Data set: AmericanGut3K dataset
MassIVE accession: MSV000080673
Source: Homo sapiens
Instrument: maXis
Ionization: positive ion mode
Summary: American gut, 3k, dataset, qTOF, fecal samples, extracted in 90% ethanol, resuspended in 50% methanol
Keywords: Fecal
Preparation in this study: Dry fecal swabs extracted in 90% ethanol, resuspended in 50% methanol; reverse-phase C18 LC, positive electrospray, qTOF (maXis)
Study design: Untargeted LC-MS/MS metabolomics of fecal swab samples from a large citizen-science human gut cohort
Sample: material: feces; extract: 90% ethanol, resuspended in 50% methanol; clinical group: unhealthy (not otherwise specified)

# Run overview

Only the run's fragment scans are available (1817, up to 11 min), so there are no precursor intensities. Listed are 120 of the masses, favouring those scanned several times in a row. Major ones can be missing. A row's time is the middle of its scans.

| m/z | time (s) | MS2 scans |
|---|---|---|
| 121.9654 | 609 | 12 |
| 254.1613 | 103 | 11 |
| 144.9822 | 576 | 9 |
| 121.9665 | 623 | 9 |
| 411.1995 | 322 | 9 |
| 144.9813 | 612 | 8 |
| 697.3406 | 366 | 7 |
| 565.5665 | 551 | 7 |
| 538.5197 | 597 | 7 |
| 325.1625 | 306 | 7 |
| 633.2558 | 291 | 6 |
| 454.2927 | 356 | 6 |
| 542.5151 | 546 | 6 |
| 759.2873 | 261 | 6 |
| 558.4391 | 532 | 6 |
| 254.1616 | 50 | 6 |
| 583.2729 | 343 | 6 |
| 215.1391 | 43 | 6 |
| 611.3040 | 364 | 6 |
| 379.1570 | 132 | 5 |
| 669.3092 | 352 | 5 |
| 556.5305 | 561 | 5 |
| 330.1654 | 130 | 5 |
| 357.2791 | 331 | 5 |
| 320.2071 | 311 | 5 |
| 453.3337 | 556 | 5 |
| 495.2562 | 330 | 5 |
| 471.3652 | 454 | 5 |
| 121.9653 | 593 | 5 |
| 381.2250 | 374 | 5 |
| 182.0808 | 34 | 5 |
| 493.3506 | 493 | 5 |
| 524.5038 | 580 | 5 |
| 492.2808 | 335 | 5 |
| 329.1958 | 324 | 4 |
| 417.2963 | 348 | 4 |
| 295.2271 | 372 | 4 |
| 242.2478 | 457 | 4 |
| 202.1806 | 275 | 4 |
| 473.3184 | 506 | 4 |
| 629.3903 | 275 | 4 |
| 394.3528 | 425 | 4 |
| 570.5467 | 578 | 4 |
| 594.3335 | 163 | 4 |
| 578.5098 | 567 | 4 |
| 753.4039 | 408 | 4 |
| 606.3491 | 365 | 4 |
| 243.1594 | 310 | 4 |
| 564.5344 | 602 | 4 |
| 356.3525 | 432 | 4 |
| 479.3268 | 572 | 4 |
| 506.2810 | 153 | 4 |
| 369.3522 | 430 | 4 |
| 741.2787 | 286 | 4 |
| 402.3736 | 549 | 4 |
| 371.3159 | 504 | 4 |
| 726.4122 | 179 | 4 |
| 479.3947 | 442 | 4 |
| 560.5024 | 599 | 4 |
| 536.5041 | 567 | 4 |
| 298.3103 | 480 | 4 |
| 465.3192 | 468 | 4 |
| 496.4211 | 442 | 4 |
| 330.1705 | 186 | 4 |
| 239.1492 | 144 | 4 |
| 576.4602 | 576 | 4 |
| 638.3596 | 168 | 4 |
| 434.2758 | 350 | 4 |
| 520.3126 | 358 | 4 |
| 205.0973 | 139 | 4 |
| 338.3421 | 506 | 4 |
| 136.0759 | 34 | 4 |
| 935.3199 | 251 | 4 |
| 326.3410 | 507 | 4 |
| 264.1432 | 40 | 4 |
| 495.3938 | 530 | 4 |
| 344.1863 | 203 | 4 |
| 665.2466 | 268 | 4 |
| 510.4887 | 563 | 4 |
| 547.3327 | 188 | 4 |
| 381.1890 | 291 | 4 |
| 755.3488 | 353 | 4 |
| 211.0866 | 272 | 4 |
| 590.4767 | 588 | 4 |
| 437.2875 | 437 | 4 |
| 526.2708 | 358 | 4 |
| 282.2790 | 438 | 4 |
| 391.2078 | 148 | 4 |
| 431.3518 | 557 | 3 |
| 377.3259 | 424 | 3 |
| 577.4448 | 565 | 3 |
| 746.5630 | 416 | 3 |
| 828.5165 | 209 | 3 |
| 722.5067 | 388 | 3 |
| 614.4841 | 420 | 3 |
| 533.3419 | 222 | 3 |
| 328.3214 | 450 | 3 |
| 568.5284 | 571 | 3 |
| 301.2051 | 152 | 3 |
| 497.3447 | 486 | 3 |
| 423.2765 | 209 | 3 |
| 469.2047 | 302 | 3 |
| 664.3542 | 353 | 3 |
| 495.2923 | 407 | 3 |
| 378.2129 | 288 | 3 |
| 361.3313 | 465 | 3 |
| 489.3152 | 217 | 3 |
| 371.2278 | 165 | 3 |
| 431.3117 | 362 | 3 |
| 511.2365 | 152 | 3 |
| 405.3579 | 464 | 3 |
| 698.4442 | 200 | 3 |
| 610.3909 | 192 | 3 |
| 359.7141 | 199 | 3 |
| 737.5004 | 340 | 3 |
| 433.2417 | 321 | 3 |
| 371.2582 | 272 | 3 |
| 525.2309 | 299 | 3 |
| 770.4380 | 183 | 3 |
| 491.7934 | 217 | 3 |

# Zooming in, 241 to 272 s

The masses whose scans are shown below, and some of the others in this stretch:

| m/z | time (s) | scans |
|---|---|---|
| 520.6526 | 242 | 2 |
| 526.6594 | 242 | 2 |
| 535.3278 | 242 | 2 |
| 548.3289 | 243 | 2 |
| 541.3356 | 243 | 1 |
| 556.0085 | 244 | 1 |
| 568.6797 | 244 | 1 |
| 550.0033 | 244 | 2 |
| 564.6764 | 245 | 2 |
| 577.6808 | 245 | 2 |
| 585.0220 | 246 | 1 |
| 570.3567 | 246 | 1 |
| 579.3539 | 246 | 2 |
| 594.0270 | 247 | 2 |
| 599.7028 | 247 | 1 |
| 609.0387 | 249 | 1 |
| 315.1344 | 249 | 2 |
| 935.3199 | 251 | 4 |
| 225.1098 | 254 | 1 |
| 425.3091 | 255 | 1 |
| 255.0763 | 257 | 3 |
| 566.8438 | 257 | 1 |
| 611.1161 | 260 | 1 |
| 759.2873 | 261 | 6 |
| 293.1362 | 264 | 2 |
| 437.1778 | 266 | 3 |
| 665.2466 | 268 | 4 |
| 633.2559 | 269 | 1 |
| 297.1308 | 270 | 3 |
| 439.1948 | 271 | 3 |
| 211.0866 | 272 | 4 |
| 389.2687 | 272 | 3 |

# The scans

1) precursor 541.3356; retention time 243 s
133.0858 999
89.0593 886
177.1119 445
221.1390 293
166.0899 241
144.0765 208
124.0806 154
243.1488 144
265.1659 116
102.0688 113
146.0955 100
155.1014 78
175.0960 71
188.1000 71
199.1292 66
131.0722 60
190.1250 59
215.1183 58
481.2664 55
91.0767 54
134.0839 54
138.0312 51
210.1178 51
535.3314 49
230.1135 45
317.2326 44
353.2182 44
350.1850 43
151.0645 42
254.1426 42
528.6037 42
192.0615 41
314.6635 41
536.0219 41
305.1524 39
By mass alone: 144.0765 C5H10N3O2+, 89.0593 C4H9O2+. Formula: undetermined. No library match.

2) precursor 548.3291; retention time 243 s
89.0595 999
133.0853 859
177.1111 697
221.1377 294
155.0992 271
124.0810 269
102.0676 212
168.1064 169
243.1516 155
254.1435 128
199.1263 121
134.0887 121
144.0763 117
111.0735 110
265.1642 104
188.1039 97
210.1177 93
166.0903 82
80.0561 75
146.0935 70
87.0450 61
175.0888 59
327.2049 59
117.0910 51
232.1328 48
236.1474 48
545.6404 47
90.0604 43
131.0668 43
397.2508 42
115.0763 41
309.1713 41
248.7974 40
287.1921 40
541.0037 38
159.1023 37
Ion formula probably C23H50NO13+. This spectrum alone may not be enough to confirm it.
Ranked candidates for C23H46O13 [M+NH4]+:
  O=COCCOCCOCCOCCOCCOCCOCCOCCOCCOCCOCCO (in silico): 0.11
  none of these: 0.89
Annotated peaks:
  87.0450 C4H7O2+
  89.0595 C4H9O2+
  117.0910 C6H13O2+
  221.1377 C10H21O5+
  232.1328 C14H18NO2+
  265.1642 C12H25O6+

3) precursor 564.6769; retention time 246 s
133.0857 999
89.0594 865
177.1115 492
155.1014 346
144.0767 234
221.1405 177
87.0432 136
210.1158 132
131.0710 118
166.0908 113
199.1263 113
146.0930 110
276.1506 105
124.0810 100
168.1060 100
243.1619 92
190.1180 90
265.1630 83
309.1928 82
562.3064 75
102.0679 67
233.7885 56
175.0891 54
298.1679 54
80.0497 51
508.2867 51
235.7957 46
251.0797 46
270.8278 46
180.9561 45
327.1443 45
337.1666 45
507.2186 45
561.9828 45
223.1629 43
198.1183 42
By mass alone: 144.0767 C5H10N3O2+, 89.0594 C4H9O2+, 80.0497 C5H6N+. Formula: undetermined. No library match.

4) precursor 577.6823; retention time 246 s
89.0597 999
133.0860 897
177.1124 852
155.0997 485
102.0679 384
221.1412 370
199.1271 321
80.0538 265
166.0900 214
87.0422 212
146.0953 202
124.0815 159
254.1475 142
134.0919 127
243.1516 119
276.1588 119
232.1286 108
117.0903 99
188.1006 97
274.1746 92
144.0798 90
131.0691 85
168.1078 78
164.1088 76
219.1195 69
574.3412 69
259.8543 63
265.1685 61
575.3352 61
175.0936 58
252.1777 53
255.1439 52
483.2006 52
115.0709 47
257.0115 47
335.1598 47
By mass alone: 89.0597 C4H9O2+. Formula: undetermined. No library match.

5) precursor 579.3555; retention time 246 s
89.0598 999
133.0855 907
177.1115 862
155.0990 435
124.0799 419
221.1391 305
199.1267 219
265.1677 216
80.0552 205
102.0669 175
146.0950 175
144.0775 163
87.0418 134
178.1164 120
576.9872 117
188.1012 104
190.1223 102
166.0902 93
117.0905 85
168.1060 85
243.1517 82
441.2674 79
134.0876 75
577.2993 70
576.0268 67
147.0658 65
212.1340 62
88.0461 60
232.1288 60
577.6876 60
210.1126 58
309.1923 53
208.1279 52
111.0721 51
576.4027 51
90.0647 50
By mass alone: 117.0905 C6H13O2+, 89.0598 C4H9O2+. Formula: undetermined. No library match.

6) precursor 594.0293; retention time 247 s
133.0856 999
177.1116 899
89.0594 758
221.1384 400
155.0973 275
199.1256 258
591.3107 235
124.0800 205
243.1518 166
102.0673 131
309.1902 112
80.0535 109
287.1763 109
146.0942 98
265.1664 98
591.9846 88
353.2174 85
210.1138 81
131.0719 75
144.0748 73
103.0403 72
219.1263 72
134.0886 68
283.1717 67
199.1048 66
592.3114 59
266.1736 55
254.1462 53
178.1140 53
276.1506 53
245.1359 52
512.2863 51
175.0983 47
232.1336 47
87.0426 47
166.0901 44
By mass alone: 89.0594 C4H9O2+. Formula: undetermined. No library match.

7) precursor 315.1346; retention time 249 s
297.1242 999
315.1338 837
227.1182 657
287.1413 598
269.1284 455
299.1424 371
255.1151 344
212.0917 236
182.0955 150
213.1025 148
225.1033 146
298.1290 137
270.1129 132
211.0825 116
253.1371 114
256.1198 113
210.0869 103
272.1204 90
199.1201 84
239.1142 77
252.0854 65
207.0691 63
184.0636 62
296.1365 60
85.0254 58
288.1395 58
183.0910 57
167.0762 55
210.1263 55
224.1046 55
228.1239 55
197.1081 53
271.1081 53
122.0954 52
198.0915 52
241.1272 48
Likely formula C17H18N2O4 ([M+H]+, ion C17H19N2O4+).

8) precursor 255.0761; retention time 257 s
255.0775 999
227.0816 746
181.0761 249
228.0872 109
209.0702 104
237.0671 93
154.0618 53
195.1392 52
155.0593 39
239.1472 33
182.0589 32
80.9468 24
Losses from the precursor: CO to 227.0816, CH2O2 to 209.0702, C2H2O3 to 181.0761. Tentative formulas, best first: C14H11N2O3+, score 0.79. If right, neutral C14H10N2O3, [M+H]+. Assuming C14H11N2O3+: peaks explained: 227.0816 C13H11N2O2+, 209.0702 C13H9N2O+, 181.0761 C12H9N2+, 155.0593 C10H7N2+. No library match.

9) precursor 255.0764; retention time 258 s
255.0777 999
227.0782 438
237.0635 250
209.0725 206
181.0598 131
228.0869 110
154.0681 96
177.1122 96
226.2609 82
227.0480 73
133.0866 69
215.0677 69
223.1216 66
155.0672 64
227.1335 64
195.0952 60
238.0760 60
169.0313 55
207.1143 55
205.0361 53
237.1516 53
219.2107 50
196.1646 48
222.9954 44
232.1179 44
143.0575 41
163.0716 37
Composition C14H11N2O3+; not identified further. A better scan would help confirm this.

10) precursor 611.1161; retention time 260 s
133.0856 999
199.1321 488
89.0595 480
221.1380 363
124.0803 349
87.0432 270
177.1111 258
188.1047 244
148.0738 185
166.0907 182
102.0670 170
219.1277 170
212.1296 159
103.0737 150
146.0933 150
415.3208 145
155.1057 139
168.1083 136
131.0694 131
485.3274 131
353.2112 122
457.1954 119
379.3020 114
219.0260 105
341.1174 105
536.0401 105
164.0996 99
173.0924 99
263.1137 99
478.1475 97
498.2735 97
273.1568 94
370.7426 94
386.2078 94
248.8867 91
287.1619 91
By mass alone: 173.0924 C7H13N2O3+, 89.0595 C4H9O2+. Formula: undetermined. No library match.

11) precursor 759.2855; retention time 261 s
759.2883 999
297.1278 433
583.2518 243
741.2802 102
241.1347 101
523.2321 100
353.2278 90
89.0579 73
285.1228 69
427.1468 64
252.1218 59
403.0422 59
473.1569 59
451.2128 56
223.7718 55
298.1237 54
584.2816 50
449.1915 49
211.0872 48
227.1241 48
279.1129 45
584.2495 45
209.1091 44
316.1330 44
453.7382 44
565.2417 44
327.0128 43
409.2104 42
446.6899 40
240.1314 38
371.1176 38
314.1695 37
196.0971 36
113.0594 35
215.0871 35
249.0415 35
Ion formula probably C39H43N4O12+. A better scan would help confirm this.
Annotated peaks:
  113.0594 C6H9O2+
  196.0971 C10H14NO3+
  211.0872 C13H11N2O+
  215.0871 C5H15N2O7+
  227.1241 C7H19N2O6+
  252.1218 C11H16N4O3+•
  279.1129 C17H15N2O2+
  285.1228 C16H17N2O3+
  297.1278 C22H17O+
  298.1237 C9H20N3O8+
  316.1330 C21H18NO2+
  449.1915 C22H29N2O8+
  451.2128 C28H27N4O2+
  473.1569 C26H23N3O6+•
  584.2495 C31H38NO10+
  759.2883 C39H43N4O12+ (precursor)

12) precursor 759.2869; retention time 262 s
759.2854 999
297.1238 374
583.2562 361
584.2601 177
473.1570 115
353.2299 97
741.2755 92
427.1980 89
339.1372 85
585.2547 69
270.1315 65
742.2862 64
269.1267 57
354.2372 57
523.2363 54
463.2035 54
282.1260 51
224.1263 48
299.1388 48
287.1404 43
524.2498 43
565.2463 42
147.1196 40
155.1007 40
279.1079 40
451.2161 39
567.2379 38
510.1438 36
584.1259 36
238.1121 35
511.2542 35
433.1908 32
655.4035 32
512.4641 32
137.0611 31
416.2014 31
Likely formula C39H42N4O12 ([M+H]+, ion C39H43N4O12+). Likely class: Tetrapyrroles and derivatives. A better scan would help confirm this.
Annotated peaks:
  297.1238 C17H17N2O3+
  299.1388 C17H19N2O3+
  339.1372 C24H19O2+
  353.2299 C18H31N3O4+•
  427.1980 C22H27N4O5+
  433.1908 C29H25N2O2+
  463.2035 C18H31N4O10+
  473.1570 C26H23N3O6+•
  565.2463 C35H35NO6+•
  585.2547 C29H37N4O9+
  741.2755 C39H41N4O11+
  742.2862 C39H42N4O11+•
  759.2854 C39H43N4O12+ (precursor)

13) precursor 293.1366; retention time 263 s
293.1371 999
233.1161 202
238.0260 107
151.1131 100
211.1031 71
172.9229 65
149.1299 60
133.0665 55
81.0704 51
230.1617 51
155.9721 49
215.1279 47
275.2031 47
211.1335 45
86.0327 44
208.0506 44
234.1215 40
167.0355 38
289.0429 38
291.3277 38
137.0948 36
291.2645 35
Ion formula probably C14H22NaO5+. A better scan would help confirm this.

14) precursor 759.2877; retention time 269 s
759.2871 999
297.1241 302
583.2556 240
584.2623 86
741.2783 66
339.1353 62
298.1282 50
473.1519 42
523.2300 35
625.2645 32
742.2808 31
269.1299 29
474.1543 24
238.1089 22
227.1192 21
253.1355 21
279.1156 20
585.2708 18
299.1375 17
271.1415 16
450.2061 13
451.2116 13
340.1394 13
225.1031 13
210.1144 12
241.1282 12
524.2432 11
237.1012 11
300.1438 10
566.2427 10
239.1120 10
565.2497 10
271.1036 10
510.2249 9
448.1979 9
Likely formula C39H42N4O12 ([M+H]+, ion C39H43N4O12+). Likely class: Tetrapyrroles and derivatives.
Annotated peaks:
  297.1241 C17H17N2O3+
  450.2061 C30H28NO3+
  473.1519 C18H25N4O11+
  474.1543 C27H24NO7+
  523.2300 C28H33N3O7+•
  583.2556 C33H35N4O6+
  741.2783 C39H41N4O11+
  759.2871 C39H43N4O12+ (precursor)

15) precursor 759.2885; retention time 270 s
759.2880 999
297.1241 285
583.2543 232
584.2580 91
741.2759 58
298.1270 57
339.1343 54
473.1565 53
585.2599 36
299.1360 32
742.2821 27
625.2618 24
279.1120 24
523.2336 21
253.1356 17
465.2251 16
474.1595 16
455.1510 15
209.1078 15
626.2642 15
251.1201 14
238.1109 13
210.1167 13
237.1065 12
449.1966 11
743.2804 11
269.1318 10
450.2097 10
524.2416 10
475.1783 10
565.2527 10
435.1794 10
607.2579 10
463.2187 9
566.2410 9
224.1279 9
Likely formula C39H42N4O12 ([M+H]+, ion C39H43N4O12+). Likely class: Tetrapyrroles and derivatives.
Annotated peaks:
  209.1078 C14H13N2+
  279.1120 C17H15N2O2+
  297.1241 C17H17N2O3+
  299.1360 C14H21NO6+•
  339.1343 C19H19N2O4+
  473.1565 C23H25N2O9+
  583.2543 C33H35N4O6+
  741.2759 C39H41N4O11+
  759.2880 C39H43N4O12+ (precursor)

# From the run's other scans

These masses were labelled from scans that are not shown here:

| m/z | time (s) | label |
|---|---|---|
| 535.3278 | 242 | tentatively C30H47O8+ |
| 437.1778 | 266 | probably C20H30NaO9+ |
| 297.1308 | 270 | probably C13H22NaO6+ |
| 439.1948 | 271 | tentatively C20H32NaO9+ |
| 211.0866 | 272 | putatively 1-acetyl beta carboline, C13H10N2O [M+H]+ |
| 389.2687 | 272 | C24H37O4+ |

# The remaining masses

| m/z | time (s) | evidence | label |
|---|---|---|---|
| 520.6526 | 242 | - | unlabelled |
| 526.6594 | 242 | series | probably an ethoxylated polymer, in a series with steps of C2H4O |
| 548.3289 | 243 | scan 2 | tentatively C23H50NO13+ |
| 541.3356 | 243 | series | probably an ethoxylated polymer, in a series with steps of C2H4O |
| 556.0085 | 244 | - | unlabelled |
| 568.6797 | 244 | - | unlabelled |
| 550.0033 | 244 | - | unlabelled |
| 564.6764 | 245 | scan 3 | unlabelled |
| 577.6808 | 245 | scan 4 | unlabelled |
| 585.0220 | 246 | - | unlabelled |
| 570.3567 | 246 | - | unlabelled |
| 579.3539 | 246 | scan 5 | unlabelled |
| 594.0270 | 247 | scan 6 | unlabelled |
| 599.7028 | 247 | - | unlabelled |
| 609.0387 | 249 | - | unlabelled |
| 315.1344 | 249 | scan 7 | probably C17H18N2O4 [M+H]+ |
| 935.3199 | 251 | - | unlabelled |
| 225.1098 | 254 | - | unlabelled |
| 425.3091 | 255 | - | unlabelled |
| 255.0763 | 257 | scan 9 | probably C14H11N2O3+ |
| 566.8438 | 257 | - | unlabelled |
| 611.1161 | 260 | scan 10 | unlabelled |
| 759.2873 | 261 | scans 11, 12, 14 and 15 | probably C39H42N4O12 [M+H]+ |
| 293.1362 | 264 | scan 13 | tentatively C14H22NaO5+ |
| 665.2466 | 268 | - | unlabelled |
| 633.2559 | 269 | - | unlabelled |